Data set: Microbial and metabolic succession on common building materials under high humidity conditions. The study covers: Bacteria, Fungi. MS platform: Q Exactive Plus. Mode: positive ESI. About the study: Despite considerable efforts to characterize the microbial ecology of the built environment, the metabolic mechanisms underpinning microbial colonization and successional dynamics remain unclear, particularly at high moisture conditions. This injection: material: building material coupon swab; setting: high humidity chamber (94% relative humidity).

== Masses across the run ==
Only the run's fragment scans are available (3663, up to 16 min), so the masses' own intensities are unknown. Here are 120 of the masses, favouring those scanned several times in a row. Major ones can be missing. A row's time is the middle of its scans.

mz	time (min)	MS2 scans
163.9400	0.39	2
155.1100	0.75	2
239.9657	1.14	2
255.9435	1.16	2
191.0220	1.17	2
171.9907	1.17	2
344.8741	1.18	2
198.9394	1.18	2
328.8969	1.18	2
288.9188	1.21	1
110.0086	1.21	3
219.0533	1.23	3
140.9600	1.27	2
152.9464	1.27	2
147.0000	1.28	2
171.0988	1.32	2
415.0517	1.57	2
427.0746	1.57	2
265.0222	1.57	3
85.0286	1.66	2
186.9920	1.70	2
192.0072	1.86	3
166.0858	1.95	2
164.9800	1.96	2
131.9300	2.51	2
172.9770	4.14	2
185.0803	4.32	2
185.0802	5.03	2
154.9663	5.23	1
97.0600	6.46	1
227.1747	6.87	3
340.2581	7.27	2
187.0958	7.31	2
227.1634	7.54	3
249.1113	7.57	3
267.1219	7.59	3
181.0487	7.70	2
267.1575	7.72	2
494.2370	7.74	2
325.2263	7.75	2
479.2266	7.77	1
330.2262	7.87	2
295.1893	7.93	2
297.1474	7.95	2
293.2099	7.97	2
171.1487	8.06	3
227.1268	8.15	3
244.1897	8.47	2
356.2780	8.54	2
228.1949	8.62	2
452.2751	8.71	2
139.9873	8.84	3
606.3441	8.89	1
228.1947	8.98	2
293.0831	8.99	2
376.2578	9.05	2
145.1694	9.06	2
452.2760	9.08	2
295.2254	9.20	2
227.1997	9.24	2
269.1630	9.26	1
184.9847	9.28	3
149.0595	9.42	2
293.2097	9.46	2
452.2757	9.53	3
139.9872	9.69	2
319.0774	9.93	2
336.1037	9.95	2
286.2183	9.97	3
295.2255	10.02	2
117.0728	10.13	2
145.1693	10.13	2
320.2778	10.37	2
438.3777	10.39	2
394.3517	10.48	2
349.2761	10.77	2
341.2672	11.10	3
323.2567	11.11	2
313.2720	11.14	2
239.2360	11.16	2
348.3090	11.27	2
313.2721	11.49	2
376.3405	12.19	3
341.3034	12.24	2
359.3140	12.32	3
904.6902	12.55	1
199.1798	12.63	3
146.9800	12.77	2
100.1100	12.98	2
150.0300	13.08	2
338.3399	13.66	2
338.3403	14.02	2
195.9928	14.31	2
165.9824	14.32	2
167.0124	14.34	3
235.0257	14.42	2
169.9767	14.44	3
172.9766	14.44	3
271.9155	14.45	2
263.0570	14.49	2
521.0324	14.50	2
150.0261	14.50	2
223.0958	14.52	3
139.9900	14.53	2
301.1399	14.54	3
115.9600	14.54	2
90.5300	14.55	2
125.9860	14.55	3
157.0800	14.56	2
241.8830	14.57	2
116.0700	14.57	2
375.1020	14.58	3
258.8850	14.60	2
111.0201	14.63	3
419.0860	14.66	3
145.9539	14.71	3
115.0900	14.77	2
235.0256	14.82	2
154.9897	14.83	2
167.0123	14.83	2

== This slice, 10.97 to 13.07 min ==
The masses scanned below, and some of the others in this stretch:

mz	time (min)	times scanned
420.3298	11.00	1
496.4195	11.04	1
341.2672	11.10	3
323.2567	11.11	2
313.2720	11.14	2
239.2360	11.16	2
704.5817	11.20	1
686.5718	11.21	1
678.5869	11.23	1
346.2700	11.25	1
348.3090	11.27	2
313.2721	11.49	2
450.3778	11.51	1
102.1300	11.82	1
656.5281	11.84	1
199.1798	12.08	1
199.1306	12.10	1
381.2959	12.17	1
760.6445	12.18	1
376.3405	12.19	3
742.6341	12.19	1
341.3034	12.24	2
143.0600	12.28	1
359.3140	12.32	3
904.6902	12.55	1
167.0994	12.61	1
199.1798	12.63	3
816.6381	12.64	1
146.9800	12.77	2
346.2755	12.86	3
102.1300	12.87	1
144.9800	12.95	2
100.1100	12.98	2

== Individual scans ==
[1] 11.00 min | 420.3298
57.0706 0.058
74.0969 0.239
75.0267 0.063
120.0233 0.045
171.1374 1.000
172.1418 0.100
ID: Composition C22H46NO6+; not identified further.
Fragment ions: 57.0706: C4H9+ | 171.1374: C10H19O2+

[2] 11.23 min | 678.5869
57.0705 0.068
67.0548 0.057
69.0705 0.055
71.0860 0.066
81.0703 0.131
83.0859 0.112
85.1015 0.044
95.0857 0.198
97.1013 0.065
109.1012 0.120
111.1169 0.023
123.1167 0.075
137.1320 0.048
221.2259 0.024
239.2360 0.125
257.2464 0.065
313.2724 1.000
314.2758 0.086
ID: Small ions: 123.1167 C9H15+, 109.1012 C8H13+, 97.1013 C7H13+, 95.0857 C7H11+, 83.0859 C6H11+, 81.0703 C6H9+, 71.0860 C5H11+, 69.0705 C5H9+, 67.0548 C5H7+, 57.0705 C4H9+. Formula candidates: C38H80NO8+, score 0.27.

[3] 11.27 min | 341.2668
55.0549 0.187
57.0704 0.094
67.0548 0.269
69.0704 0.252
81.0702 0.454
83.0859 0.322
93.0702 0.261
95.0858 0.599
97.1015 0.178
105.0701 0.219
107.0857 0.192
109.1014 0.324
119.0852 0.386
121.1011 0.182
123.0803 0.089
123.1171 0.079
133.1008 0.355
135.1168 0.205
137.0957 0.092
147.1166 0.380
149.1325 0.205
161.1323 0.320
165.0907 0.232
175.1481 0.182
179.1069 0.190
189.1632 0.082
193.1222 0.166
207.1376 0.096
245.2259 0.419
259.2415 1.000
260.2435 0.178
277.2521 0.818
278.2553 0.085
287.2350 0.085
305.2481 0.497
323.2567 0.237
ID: Level 3: related to the [M+H]+ ion of Nephrosteranic acid, CCCCCCCCCCCC1OC(=O)C(C)C1C(=O)O, with +C3H6 (+42.0470 Da). Ion C20H37O4+, neutral C20H36O4. Most simply C3H6 more (longer chain), position undetermined. The formula is firmer than the structure.
Fragment ions: 55.0549: C4H7+ | 57.0704: C4H9+ | 67.0548: C5H7+ | 69.0704: C5H9+ | 81.0702: C6H9+ | 83.0859: C6H11+ | 93.0702: C7H9+ | 95.0858: C7H11+ | 97.1015: C7H13+ | 105.0701: C8H9+ | 107.0857: C8H11+ | 109.1014: C8H13+ | 119.0852: C9H11+ | 121.1011: C9H13+ | 123.0803: C8H11O+ | 123.1171: C9H15+ | 133.1008: C10H13+ | 135.1168: C10H15+ | 137.0957: C9H13O+ | 147.1166: C11H15+ | 149.1325: C11H17+ | 161.1323: C12H17+ | 165.0907: C10H13O2+ | 175.1481: C13H19+ | 179.1069: C11H15O2+ | 259.2415: C19H31+ | 277.2521: C19H33O+ (CH2O2 + H2O lost) | 305.2481: C20H33O2+ (2 H2O lost) | 323.2567: C20H35O3+ (H2O lost)

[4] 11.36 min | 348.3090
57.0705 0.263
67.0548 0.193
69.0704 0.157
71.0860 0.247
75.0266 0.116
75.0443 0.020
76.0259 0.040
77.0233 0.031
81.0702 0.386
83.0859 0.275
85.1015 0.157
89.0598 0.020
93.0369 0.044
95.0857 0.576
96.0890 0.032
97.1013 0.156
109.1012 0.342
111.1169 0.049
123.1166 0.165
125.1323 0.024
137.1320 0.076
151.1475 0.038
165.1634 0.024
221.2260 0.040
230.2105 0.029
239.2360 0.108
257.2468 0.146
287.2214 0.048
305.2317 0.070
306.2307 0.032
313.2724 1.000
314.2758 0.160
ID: Tentative: MG 16:0 (C19H38O4, [M+NH4]+). Branching and the place of the chain on the backbone are not determined.
Fragment ions: 71.0860: C5H11+ | 75.0443: C3H7O2+ | 81.0702: C6H9+ | 83.0859: C6H11+ | 85.1015: C6H13+ | 95.0857: C7H11+ | 97.1013: C7H13+ | 109.1012: C8H13+ | 111.1169: C8H15+ | 123.1166: C9H15+ | 125.1323: C9H17+ | 137.1320: C10H17+ | 151.1475: C11H19+ | 165.1634: C12H21+ | 239.2360: C16H31O+ | 257.2468: C16H33O2+ (C3H9NO2 lost) | 313.2724: C19H37O3+ (H2O + NH3 lost)

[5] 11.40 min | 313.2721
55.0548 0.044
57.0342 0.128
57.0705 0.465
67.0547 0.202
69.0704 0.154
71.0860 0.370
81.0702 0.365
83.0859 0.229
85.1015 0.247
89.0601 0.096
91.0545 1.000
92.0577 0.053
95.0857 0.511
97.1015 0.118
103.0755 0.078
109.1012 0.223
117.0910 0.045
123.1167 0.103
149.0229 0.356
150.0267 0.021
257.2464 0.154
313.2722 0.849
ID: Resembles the [M+H-H2O]+ spectrum of MG 14:0 (m/z 285.2424); the precursor differs by +C2H4. That gives C19H37O3+. Most simply C2H4 more (chain two carbons longer, or two methyls), position undetermined. The link is tentative.
Fragment ions: 55.0548: C4H7+ | 57.0342: C3H5O+ | 57.0705: C4H9+ | 67.0547: C5H7+ | 69.0704: C5H9+ | 71.0860: C5H11+ | 81.0702: C6H9+ | 83.0859: C6H11+ | 85.1015: C6H13+ | 95.0857: C7H11+ | 97.1015: C7H13+ | 103.0755: C5H11O2+ | 109.1012: C8H13+ | 117.0910: C6H13O2+ | 123.1167: C9H15+ | 257.2464: C16H33O2+ (C3H4O lost) | 313.2722: precursor

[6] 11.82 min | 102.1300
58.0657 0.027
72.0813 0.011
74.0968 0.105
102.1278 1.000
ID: C6H16N+; most likely C6H15N as [M+H]+. No structure assigned. Class: Organonitrogen compounds.
Possible structures for C6H15N [M+H]+ (probability): 22% Triethylamine, CCN(CC)CC | 22% hexylamine, CCCCCCN | 6% methanidyl(pentan-2-yl)azanium, [CH2-][NH2+]C(C)CCC | 3% N,N-dimethylbutylamine, CCCCN(C)C | 47% not listed
Fragment ions: 58.0657: C3H8N+ (C3H8 lost) | 72.0813: C4H10N+ (C2H6 lost) | 74.0968: C4H12N+ (C2H4 lost) | 102.1278: precursor

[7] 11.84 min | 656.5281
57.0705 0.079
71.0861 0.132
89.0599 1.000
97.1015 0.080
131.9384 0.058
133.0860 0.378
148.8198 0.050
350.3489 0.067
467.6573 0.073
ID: C34H74NO10+; most likely C34H70O10 as [M+NH4]+. No structure assigned. Class: Organooxygen compounds.
Possible structures for C34H70O10 [M+NH4]+ (probability): 51% CCCCCCCCCCCCCCCCOCCOCCOCCOCCOCCOCCOCCOCCOCCO | 49% not listed
Fragment ions: 57.0705: C4H9+ | 71.0861: C5H11+ | 97.1015: C7H13+

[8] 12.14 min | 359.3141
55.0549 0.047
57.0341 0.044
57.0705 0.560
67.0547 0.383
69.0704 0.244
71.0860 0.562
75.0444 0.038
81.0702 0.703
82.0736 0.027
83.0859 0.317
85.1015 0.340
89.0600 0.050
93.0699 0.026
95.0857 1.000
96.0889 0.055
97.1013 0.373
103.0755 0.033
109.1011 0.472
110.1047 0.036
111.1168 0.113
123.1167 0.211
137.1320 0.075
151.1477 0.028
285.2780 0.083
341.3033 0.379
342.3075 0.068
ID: MG 18:0, C21H42O4, [M+H]+ (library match). The spectrum gives chain length, not branching or attachment site.
Fragment ions: 55.0549: C4H7+ | 57.0341: C3H5O+ | 57.0705: C4H9+ | 67.0547: C5H7+ | 69.0704: C5H9+ | 71.0860: C5H11+ | 75.0444: C3H7O2+ | 81.0702: C6H9+ | 83.0859: C6H11+ | 85.1015: C6H13+ | 95.0857: C7H11+ | 97.1013: C7H13+ | 103.0755: C5H11O2+ | 109.1011: C8H13+ | 111.1168: C8H15+ | 123.1167: C9H15+ | 137.1320: C10H17+ | 151.1477: C11H19+ | 285.2780: C18H37O2+ (C3H6O2 lost) | 341.3033: C21H41O3+ (H2O lost)

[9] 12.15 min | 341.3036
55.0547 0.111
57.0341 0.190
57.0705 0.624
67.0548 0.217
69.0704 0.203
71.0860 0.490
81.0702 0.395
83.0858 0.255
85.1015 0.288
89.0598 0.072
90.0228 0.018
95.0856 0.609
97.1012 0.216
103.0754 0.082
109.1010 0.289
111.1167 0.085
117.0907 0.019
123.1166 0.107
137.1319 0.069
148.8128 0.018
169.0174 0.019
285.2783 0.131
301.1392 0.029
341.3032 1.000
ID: Elutes with scan 8, and the two masses fit one molecule, C21H42O4, as [M+H]+ there and [M+H-H2O]+ here. That would make the ion C21H41O3+.
Fragment ions: 55.0547: C4H7+ | 57.0341: C3H5O+ | 57.0705: C4H9+ | 67.0548: C5H7+ | 69.0704: C5H9+ | 71.0860: C5H11+ | 81.0702: C6H9+ | 83.0858: C6H11+ | 85.1015: C6H13+ | 95.0856: C7H11+ | 97.1012: C7H13+ | 103.0754: C5H11O2+ | 109.1010: C8H13+ | 111.1167: C8H15+ | 123.1166: C9H15+ | 137.1319: C10H17+ | 285.2783: C18H37O2+ (C3H4O lost) | 341.3032: precursor

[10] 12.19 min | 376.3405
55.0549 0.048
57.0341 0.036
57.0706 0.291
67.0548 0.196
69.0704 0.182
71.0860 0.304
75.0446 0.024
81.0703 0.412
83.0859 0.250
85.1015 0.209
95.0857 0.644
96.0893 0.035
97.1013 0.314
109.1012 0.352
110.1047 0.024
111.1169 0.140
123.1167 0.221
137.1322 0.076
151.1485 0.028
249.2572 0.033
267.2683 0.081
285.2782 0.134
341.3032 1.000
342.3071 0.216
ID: [M+NH4]+ of C21H42O4. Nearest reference: MG 18:0; the fit is partial. Branching and the place of the chain on the backbone are not determined.
Fragment ions: 71.0860: C5H11+ | 75.0446: C3H7O2+ | 81.0703: C6H9+ | 83.0859: C6H11+ | 85.1015: C6H13+ | 95.0857: C7H11+ | 97.1013: C7H13+ | 109.1012: C8H13+ | 111.1169: C8H15+ | 123.1167: C9H15+ | 137.1322: C10H17+ | 151.1485: C11H19+ | 249.2572: C18H33+ | 267.2683: C18H35O+ | 285.2782: C18H37O2+ (C3H9NO2 lost) | 341.3032: C21H41O3+ (H2O + NH3 lost)

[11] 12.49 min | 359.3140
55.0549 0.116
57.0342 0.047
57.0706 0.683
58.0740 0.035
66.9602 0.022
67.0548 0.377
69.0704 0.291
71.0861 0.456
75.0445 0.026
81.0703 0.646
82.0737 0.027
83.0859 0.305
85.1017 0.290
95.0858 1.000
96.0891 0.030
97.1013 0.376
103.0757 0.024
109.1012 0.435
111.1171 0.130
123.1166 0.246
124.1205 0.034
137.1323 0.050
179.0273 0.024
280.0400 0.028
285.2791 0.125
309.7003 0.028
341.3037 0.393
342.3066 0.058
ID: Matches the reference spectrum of MG 18:0: C21H42O4, ion [M+H]+.
Fragment ions: 55.0549: C4H7+ | 57.0342: C3H5O+ | 57.0706: C4H9+ | 67.0548: C5H7+ | 69.0704: C5H9+ | 71.0861: C5H11+ | 75.0445: C3H7O2+ | 81.0703: C6H9+ | 83.0859: C6H11+ | 85.1017: C6H13+ | 95.0858: C7H11+ | 97.1013: C7H13+ | 103.0757: C5H11O2+ | 109.1012: C8H13+ | 111.1171: C8H15+ | 123.1166: C9H15+ | 137.1323: C10H17+ | 285.2791: C18H37O2+ (C3H6O2 lost) | 341.3037: C21H41O3+ (H2O lost)

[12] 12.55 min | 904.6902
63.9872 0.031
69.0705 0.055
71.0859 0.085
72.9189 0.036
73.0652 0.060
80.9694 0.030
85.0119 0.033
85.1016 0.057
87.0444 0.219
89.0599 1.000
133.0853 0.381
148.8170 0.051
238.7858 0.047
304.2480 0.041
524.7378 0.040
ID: C46H98NO15+; most likely C46H94O15 as [M+NH4]+. No structure assigned.
Possible structures for C46H94O15 [M+NH4]+ (probability): 49% CCCCCCCCCCCCCCCCCCOCCOCCOCCOCCOCCOCCOCCOCCOCCOCCOCCOCCOCCOCCO | 51% not listed
Fragment ions: 69.0705: C5H9+ | 71.0859: C5H11+ | 73.0652: C4H9O+ | 85.1016: C6H13+ | 87.0444: C4H7O2+ | 89.0599: C4H9O2+ | 133.0853: C6H13O3+ | 304.2480: C16H34NO4+

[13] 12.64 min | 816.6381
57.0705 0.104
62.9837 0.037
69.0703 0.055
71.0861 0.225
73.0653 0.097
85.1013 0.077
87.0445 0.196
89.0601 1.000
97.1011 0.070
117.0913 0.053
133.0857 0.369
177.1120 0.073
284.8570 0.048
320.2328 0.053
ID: C42H90NO13+; most likely C42H86O13 as [M+NH4]+. No structure assigned. Class: Organooxygen compounds.
Possible structures for C42H86O13 [M+NH4]+ (probability): 49% CCCCCCCCCCCCCCCCCCOCCOCCOCCOCCOCCOCCOCCOCCOCCOCCOCCOCCO | 51% not listed
Fragment ions: 57.0705: C4H9+ | 69.0703: C5H9+ | 71.0861: C5H11+ | 73.0653: C4H9O+ | 85.1013: C6H13+ | 87.0445: C4H7O2+ | 89.0601: C4H9O2+ | 97.1011: C7H13+ | 117.0913: C6H13O2+ | 133.0857: C6H13O3+ | 177.1120: C8H17O4+

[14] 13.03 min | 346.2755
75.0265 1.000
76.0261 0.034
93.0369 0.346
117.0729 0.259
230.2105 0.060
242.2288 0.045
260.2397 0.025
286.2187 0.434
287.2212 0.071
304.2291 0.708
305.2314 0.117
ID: Losses from the precursor: C3H6 to 304.2291. Formula candidates: C19H40NO2S+, score 0.12.

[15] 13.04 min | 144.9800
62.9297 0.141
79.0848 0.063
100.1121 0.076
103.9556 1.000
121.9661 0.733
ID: Likely inorganic or metal-containing ion.

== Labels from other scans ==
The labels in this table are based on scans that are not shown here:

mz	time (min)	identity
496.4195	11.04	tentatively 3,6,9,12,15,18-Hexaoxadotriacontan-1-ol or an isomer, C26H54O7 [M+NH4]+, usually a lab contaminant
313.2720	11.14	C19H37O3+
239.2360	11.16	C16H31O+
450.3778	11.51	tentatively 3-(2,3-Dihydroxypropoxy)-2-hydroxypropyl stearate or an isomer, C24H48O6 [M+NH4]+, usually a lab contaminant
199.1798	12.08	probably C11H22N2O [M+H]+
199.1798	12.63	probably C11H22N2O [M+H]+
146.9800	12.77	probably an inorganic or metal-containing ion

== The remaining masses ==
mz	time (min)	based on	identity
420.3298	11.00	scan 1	C22H46NO6+
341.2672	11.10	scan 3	probably C20H36O4 [M+H]+
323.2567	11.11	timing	probably [M+H-H2O]+ of the molecule that gives 341.2672 (C20H36O4)
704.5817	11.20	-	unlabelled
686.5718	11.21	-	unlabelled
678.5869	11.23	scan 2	unlabelled
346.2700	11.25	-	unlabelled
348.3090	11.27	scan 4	tentatively MG 16:0 or an isomer, C19H38O4 [M+NH4]+
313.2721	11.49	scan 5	C19H37O3+
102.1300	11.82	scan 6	probably C6H15N [M+H]+
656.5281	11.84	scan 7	probably C34H70O10 [M+NH4]+
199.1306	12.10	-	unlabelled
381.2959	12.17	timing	probably [M+Na]+ of the molecule that gives 376.3405 (tentatively MG 18:0 or an isomer)
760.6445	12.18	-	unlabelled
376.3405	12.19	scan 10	tentatively MG 18:0 or an isomer, C21H42O4 [M+NH4]+
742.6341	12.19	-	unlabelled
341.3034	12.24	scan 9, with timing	probably [M+H-H2O]+ of the molecule that gives 359.3140 (putatively MG 18:0)
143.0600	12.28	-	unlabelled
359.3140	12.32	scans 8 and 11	putatively MG 18:0, C21H42O4 [M+H]+
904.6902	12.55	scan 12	probably C46H94O15 [M+NH4]+
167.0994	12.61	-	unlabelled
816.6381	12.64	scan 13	probably C42H86O13 [M+NH4]+
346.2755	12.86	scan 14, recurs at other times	unlabelled (perhaps background, or a peak's tail)
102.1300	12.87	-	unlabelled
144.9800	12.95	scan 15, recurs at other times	probably an inorganic or metal-containing ion (perhaps background, or a peak's tail)
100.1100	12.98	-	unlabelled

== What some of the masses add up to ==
- At 11.10 min, 2 masses probably come from one molecule, C20H36O4: 341.2672 [M+H]+ and 323.2567 [M+H-H2O]+.
- At 12.19 min, 2 masses probably come from one molecule, tentatively MG 18:0 or an isomer (C21H42O4): 376.3405 [M+NH4]+ and 381.2959 [M+Na]+.
- At 12.32 min, 2 masses probably come from one molecule, putatively MG 18:0 (C21H42O4): 359.3140 [M+H]+ and 341.3034 [M+H-H2O]+.